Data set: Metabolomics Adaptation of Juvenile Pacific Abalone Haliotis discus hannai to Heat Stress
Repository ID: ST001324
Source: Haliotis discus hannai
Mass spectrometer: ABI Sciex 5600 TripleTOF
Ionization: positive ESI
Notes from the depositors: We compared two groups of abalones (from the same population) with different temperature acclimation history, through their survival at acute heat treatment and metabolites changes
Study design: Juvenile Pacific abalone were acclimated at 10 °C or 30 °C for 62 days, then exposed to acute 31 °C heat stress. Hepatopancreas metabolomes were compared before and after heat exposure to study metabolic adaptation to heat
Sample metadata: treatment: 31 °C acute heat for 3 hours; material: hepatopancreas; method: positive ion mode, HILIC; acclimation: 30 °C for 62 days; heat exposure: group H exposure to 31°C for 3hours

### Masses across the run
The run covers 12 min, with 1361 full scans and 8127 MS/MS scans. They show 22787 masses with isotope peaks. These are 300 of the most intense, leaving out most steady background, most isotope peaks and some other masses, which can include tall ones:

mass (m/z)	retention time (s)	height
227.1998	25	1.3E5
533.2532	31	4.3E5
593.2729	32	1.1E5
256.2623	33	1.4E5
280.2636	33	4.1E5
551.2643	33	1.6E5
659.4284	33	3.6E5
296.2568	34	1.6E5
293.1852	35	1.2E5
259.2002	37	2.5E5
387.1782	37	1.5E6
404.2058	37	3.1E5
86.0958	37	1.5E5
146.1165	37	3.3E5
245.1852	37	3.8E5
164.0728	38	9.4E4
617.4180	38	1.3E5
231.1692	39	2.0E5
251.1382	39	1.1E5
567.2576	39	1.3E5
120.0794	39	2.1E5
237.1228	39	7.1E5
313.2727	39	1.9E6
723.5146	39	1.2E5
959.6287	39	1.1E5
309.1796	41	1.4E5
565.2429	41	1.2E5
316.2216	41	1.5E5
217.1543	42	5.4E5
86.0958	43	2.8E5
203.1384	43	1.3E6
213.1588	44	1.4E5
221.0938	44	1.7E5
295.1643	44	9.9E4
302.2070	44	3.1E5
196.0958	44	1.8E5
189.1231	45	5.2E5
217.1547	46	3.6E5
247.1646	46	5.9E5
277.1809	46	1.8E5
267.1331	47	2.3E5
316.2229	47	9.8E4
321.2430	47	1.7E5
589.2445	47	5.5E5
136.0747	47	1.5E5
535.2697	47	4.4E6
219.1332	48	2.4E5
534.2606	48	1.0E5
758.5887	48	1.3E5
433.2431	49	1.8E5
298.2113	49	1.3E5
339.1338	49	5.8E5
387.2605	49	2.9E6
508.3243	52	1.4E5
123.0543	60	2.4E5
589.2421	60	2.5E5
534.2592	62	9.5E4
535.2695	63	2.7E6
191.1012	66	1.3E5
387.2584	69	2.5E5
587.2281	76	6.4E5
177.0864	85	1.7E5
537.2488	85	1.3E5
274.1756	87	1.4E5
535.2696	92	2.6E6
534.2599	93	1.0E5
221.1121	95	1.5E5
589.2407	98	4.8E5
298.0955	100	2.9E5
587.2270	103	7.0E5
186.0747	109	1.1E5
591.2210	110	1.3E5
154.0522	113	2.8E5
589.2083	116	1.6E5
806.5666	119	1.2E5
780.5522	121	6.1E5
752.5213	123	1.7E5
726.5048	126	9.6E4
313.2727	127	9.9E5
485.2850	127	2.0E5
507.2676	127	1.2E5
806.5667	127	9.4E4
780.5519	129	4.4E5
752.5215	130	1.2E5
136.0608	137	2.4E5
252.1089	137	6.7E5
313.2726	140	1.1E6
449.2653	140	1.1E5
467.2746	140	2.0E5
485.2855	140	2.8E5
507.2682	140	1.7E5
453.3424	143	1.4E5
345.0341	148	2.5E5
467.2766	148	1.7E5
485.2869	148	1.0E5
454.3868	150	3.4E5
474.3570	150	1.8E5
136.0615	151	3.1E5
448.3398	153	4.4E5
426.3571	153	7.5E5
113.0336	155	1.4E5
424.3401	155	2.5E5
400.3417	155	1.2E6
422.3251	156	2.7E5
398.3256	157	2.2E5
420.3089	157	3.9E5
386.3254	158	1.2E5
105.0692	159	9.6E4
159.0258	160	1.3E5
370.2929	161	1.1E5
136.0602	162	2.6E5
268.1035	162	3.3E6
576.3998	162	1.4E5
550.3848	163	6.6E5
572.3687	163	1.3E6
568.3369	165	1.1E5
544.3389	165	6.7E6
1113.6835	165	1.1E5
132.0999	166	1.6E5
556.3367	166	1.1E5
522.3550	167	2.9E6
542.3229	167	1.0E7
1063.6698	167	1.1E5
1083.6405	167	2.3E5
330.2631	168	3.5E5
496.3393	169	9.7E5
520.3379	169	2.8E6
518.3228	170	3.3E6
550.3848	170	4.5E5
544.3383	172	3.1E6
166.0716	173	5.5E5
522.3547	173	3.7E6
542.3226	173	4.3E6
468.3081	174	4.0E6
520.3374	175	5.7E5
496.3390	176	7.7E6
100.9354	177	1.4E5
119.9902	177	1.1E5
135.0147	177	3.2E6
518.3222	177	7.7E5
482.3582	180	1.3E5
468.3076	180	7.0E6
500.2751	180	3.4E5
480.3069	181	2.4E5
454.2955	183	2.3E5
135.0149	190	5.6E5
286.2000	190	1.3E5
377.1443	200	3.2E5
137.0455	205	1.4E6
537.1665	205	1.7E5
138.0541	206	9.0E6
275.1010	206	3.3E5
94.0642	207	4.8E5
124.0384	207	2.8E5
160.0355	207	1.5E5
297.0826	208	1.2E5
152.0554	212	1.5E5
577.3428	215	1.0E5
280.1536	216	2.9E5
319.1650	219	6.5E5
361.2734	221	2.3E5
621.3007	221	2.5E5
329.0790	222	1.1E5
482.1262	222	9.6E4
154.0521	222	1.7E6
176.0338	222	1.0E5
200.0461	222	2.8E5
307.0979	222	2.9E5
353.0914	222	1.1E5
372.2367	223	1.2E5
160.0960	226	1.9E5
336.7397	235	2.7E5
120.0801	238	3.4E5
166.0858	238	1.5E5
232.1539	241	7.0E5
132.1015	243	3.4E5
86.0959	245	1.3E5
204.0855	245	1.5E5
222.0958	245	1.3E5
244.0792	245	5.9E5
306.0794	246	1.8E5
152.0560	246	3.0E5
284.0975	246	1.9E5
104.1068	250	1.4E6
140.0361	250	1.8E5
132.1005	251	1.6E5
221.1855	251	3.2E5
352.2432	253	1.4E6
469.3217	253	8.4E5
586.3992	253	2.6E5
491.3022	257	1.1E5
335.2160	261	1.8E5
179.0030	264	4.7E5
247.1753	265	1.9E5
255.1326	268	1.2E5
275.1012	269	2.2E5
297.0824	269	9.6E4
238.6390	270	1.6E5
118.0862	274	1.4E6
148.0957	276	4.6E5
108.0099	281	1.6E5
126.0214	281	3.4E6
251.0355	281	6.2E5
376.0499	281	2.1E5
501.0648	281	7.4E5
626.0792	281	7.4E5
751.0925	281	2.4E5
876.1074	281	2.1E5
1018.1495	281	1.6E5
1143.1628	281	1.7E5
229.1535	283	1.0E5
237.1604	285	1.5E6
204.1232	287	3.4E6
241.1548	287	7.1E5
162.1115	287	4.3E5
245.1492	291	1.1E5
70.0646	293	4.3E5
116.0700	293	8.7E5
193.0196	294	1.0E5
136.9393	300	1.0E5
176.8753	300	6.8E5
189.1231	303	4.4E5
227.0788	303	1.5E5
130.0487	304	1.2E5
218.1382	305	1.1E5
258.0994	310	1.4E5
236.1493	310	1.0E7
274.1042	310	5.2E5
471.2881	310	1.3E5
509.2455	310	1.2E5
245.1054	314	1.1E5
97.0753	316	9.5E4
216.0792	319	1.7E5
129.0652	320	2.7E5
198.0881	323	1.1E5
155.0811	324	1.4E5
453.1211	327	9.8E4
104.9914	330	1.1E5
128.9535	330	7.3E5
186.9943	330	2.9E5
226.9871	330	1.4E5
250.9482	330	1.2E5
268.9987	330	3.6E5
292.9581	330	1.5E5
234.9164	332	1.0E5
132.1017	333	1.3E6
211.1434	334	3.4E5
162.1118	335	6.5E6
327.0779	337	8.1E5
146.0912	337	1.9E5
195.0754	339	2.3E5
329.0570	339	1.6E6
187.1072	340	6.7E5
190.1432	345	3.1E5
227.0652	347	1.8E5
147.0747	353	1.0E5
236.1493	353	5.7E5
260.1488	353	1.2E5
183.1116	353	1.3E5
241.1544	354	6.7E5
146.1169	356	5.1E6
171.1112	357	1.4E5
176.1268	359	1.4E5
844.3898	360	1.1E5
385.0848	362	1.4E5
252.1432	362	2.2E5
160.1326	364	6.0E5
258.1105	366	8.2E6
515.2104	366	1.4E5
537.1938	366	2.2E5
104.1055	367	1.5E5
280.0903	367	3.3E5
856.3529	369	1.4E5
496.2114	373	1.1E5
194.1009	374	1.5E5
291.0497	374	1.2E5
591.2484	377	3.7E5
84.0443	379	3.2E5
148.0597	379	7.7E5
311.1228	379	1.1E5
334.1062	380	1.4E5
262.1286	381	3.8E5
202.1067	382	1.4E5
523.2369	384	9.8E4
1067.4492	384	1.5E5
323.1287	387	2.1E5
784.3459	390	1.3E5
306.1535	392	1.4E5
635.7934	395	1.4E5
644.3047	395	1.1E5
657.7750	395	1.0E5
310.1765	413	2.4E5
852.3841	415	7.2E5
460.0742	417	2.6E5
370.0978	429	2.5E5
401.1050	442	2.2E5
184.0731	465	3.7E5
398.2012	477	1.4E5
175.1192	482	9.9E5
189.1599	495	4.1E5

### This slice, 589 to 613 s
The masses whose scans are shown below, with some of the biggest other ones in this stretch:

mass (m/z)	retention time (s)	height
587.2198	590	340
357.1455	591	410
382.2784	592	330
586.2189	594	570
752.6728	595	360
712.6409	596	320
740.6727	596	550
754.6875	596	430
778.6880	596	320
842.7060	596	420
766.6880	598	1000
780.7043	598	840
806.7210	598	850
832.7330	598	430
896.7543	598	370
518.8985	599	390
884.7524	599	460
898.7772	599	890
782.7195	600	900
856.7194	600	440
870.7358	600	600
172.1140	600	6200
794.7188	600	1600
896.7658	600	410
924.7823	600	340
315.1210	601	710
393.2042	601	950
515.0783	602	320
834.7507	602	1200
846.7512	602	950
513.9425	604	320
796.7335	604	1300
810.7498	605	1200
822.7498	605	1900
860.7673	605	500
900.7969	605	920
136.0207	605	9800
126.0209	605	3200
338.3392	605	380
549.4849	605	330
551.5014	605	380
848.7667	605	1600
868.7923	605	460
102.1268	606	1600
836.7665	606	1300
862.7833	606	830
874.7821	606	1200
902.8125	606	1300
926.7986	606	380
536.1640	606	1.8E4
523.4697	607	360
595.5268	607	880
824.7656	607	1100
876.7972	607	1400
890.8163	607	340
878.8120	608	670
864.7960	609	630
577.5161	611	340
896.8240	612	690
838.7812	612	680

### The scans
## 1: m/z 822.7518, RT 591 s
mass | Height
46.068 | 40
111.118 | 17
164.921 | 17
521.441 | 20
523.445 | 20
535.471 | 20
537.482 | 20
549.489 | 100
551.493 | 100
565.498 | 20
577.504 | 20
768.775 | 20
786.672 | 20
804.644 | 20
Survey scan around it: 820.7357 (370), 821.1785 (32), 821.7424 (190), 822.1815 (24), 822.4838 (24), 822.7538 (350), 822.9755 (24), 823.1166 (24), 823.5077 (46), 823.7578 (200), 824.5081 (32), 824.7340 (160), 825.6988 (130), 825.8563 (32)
Best ion formula, uncertain: C51H100NO6+.

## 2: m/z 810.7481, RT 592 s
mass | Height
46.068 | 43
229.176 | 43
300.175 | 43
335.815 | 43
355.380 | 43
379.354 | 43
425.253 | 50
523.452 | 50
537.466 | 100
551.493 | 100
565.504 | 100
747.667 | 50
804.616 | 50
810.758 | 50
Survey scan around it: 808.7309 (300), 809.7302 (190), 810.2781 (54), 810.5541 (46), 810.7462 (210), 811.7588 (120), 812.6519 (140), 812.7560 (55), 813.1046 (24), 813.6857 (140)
Best ion formula, uncertain: C50H100NO6+. A better scan would help confirm this. Much of the strong signal is not assigned to this ion.

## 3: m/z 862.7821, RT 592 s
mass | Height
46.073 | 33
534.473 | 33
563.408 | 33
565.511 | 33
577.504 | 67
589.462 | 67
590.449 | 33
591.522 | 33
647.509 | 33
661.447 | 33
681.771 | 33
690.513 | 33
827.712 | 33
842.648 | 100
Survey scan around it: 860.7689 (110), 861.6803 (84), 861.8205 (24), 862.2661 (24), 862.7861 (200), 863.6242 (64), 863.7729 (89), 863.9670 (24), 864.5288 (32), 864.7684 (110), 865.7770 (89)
Best ion formula, uncertain: C54H104NO6+. A better scan would help confirm this. Much of the strong signal is not assigned to this ion.

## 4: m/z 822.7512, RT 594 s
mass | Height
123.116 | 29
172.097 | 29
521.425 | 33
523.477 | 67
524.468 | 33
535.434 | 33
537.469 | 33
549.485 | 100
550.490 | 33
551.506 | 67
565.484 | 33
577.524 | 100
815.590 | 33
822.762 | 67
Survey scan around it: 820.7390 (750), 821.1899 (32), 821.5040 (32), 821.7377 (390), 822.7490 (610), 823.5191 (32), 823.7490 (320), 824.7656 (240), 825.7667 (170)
Best ion formula, uncertain: C51H100NO6+.

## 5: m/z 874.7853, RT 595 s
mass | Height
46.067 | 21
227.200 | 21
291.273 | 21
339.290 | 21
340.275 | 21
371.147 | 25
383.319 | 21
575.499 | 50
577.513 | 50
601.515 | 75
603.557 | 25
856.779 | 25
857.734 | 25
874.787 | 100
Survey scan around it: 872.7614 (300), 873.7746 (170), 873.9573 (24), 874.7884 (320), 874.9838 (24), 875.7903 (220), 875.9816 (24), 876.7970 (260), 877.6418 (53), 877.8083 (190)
Best ion formula, uncertain: C55H104NO6+.

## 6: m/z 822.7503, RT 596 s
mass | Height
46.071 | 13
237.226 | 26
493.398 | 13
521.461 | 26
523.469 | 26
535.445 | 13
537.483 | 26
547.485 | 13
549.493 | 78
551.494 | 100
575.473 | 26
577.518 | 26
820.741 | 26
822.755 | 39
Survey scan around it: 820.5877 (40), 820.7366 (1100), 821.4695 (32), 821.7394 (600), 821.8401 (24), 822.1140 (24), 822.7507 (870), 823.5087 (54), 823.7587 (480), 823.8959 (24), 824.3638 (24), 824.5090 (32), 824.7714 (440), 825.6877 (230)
Best ion formula, uncertain: C51H100NO6+.

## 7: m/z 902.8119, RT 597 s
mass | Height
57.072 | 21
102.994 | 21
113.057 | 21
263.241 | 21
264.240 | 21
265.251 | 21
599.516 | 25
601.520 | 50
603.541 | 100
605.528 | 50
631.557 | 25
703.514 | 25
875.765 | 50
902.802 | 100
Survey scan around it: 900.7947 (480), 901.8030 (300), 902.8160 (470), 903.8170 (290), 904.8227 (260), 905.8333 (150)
The ion is best explained as C57H108NO6+.
Peak formulas, by exact mass: 603.541 C39H71O4+ | 601.520 C39H69O4+ | 263.241 C18H31O+

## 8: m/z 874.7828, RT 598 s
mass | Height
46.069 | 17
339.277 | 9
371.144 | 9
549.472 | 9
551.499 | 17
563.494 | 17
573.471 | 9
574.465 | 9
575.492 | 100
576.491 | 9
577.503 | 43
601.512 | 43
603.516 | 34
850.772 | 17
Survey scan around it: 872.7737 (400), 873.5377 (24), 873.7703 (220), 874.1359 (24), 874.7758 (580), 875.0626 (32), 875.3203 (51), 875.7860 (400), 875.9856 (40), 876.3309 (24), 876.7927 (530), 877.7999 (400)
Best ion formula, uncertain: C55H104NO6+. Confidence 0.90. Class: Glycerolipids.

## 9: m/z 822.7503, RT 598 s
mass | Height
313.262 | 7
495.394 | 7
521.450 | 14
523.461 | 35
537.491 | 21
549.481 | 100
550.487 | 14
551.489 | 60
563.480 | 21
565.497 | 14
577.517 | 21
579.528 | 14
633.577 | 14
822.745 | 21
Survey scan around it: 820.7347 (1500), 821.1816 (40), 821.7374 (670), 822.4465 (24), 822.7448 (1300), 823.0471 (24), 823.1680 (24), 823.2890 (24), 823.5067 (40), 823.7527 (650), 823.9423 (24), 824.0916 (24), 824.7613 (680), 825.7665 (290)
Ion formula C51H100NO6+; adduct and structure open. Confidence 0.90.
Peak formulas, by exact mass: 537.491 C34H65O4+

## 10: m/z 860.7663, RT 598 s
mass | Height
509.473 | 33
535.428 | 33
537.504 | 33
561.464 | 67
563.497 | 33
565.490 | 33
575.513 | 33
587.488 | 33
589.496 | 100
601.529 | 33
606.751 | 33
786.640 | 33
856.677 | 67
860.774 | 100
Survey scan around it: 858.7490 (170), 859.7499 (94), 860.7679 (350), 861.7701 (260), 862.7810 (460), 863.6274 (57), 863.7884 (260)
Best ion formula, uncertain: C54H102NO6+.

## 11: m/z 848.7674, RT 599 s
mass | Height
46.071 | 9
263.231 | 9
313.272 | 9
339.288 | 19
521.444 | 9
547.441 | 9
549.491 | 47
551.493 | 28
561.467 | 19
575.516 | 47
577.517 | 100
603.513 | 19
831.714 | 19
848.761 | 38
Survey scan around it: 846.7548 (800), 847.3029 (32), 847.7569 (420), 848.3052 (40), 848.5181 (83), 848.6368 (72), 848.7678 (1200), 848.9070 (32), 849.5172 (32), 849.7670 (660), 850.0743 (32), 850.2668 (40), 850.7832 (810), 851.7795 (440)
Best ion formula, uncertain: C53H102NO6+. Confidence 0.87. Class: Glycerolipids.
Peak formulas, by exact mass: 549.491 C35H65O4+

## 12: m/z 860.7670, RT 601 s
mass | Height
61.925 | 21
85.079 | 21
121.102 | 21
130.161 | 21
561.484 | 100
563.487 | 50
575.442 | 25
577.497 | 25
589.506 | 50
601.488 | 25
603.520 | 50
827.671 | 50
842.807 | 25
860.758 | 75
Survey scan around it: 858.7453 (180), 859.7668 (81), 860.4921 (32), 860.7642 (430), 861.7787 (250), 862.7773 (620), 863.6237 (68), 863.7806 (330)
By mass alone: 130.161 C8H20N+, 121.102 C9H13+.

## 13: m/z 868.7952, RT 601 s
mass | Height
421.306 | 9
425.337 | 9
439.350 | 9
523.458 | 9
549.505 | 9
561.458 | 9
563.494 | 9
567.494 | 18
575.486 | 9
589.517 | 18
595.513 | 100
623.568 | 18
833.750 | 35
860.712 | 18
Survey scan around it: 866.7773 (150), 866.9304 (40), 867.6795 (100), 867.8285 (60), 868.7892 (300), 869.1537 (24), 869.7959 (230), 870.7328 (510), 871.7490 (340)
Best ion formula, uncertain: C53H106NO7+. Another ion of the same compound would help confirm this.

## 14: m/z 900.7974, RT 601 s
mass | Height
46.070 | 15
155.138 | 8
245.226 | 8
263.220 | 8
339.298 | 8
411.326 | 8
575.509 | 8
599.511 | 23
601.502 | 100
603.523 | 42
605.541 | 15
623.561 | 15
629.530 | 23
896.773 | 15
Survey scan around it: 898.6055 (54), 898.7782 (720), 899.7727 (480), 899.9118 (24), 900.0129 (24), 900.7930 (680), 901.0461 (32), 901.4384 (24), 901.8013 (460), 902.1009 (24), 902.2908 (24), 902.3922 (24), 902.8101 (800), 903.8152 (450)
Best ion formula, uncertain: C57H106NO6+.

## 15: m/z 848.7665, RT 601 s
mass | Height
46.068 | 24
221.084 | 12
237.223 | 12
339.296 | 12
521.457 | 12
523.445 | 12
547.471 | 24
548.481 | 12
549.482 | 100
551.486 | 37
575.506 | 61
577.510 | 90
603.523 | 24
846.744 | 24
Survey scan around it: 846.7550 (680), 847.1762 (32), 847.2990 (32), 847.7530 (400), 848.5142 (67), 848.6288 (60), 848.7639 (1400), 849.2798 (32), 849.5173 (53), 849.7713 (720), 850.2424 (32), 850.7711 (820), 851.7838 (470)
Best ion formula, uncertain: C53H102NO6+. Confidence 0.82. Class: Glycerolipids.
Peak formulas, by exact mass: 575.506 C37H67O4+ | 523.445 C32H59O5+ | 521.457 C33H61O4+ | 237.223 C16H29O+ | 221.084 C12H13O4+

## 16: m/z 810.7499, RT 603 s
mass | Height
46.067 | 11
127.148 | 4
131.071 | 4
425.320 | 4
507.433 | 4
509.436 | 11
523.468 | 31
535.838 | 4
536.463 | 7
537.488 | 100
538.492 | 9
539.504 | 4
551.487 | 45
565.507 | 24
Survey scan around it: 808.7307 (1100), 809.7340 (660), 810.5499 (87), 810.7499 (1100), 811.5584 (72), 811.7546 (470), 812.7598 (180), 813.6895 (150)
Ion formula C50H100NO6+; adduct and structure open. Confidence 0.91.
Peak formulas, by exact mass: 539.504 C34H67O4+ | 537.488 C34H65O4+ | 131.071 C6H11O3+ | 127.148 C9H19+

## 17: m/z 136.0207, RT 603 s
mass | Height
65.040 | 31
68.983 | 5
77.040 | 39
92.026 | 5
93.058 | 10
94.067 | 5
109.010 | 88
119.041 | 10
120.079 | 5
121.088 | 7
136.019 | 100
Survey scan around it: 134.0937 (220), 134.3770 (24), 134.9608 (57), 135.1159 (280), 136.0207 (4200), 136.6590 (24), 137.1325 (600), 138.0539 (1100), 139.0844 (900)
Losses from the precursor: HCN to 109.010. Formula candidates: C7H6NS+ 0.90. Under C7H6NS+: peaks explained: 109.010 C6H5S+, 77.040 C6H5+, 65.040 C5H5+.

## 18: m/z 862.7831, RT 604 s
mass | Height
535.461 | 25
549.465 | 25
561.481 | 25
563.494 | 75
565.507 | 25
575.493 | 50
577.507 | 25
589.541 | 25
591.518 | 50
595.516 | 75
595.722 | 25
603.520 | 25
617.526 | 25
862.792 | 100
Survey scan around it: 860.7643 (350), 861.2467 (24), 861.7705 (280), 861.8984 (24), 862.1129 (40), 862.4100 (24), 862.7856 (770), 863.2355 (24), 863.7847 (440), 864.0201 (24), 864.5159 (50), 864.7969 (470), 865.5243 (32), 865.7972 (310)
Best ion formula, uncertain: C54H104NO6+. A better scan would help confirm this.

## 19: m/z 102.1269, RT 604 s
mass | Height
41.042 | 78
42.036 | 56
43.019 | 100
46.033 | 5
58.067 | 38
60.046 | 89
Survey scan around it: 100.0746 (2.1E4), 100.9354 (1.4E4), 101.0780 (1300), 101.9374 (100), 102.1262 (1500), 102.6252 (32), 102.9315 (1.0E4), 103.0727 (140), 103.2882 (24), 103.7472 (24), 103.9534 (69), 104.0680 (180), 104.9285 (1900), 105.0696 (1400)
Best ion formula, uncertain: C6H16N+. The call may need more than this one scan. Much of the strong signal is not assigned to this ion.

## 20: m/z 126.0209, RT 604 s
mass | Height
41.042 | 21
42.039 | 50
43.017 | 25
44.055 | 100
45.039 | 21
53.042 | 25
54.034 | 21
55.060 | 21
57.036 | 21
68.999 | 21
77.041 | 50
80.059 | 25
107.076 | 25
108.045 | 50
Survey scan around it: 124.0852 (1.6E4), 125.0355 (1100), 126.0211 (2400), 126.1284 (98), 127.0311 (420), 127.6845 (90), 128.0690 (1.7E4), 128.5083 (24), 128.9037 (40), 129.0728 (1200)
Unassigned.

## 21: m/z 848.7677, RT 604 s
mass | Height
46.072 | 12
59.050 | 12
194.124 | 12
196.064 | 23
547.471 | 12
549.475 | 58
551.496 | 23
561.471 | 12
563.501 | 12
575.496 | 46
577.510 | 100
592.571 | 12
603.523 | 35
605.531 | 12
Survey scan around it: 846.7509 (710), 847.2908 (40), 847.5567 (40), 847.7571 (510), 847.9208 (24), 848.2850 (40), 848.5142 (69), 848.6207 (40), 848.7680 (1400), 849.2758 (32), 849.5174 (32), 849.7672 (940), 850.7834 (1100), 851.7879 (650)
Best ion formula, uncertain: C53H102NO6+. Confidence 0.75.
Peak formulas, by exact mass: 592.571 C38H74NO3+ | 196.064 C9H10NO4+ | 59.050 C3H7O+

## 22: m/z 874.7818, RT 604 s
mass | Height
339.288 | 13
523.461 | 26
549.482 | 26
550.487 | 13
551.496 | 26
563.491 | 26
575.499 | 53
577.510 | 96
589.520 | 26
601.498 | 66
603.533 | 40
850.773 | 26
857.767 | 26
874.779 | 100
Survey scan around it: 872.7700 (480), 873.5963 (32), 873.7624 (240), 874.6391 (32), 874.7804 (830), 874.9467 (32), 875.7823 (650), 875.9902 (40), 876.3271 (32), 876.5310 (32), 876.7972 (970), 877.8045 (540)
Losses from the precursor: NH3 to 857.767.

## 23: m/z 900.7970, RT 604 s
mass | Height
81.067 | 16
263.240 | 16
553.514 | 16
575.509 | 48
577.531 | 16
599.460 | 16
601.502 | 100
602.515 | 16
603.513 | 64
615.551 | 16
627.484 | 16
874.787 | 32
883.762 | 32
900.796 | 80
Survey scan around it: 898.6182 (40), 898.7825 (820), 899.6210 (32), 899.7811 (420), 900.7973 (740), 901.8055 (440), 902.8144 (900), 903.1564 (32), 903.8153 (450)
No confident match or formula.

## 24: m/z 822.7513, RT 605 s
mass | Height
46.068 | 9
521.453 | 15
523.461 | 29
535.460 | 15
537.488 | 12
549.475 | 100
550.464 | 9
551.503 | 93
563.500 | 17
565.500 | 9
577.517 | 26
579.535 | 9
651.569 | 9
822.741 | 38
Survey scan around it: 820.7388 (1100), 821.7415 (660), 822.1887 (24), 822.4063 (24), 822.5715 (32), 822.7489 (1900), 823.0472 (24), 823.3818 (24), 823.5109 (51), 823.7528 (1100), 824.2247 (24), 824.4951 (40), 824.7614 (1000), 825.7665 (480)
Best ion formula, uncertain: C51H100NO6+. Confidence 0.84. Class: Glycerolipids.
Peak formulas, by exact mass: 579.535 C37H71O4+ | 551.503 C35H67O4+ | 537.488 C34H65O4+

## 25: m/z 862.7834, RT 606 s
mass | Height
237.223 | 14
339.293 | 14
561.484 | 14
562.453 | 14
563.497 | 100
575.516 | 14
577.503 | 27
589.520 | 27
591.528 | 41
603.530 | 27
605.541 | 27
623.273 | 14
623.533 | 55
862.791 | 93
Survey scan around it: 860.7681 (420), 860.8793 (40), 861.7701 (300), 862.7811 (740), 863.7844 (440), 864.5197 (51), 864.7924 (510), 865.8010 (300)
Best ion formula, uncertain: C54H104NO6+. Confidence 0.75. Class: Glycerolipids.
Peak formulas, by exact mass: 862.791 precursor | 623.533 C38H71O6+ | 589.520 C38H69O4+ | 339.293 C21H39O3+ | 237.223 C16H29O+

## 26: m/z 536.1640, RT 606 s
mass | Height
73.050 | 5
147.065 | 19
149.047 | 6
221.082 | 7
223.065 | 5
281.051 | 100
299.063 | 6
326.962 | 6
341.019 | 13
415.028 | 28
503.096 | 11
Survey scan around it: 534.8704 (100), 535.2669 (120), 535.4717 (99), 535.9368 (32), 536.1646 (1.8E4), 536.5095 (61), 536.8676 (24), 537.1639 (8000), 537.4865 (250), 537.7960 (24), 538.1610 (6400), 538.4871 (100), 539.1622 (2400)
Likely siloxane background ion. Confidence 0.95.

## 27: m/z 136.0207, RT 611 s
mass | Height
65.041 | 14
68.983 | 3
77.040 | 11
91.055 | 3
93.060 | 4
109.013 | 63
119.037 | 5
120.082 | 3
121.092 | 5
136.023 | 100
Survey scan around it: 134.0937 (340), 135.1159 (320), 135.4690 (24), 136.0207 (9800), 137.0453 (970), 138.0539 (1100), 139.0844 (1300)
Ion formula C7H6NS+; adduct and structure open. Confidence 1.00. Class: Benzothiazoles.
Peak formulas, by exact mass: 136.023 precursor | 109.013 C6H5S+ loss of HCN | 77.040 C6H5+ loss of CHNS

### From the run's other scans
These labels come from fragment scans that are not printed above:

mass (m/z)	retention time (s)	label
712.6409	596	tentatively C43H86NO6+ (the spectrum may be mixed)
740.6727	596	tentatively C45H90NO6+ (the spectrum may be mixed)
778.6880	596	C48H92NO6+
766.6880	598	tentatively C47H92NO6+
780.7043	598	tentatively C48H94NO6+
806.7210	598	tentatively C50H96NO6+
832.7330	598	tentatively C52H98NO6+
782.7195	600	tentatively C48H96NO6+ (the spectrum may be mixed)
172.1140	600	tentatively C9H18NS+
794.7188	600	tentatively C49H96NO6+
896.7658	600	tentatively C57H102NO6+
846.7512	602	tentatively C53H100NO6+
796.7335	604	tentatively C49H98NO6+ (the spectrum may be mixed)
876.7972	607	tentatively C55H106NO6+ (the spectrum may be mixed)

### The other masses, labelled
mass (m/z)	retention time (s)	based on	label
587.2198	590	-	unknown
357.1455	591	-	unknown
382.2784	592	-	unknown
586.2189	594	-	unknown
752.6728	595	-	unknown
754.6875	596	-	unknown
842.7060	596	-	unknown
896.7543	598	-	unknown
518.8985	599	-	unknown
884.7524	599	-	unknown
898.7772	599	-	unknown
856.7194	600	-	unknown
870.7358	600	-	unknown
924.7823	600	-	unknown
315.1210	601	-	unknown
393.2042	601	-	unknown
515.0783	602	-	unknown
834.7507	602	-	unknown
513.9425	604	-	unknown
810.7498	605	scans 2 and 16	tentatively C50H100NO6+ (the spectrum may be mixed)
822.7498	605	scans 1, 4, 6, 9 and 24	tentatively C51H100NO6+
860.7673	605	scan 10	tentatively C54H102NO6+
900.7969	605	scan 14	tentatively C57H106NO6+
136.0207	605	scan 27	C7H6NS+
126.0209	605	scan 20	unknown
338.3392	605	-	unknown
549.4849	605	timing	probably an in-source fragment of the molecule that gives 822.7498 (tentatively C51H100NO6+)
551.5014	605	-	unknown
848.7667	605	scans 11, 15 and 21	tentatively C53H102NO6+
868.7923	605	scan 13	tentatively C53H106NO7+
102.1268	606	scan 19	tentatively C6H16N+ (the spectrum may be mixed)
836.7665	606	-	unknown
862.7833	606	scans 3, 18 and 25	tentatively C54H104NO6+ (the spectrum may be mixed)
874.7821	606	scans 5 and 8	tentatively C55H104NO6+
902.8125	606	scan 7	C57H108NO6+
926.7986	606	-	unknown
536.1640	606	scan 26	probably a siloxane background ion
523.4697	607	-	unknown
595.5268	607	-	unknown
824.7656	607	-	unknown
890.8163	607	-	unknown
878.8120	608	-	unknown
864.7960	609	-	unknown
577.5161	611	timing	probably an in-source fragment of the molecule that gives 874.7821 (tentatively C55H104NO6+)
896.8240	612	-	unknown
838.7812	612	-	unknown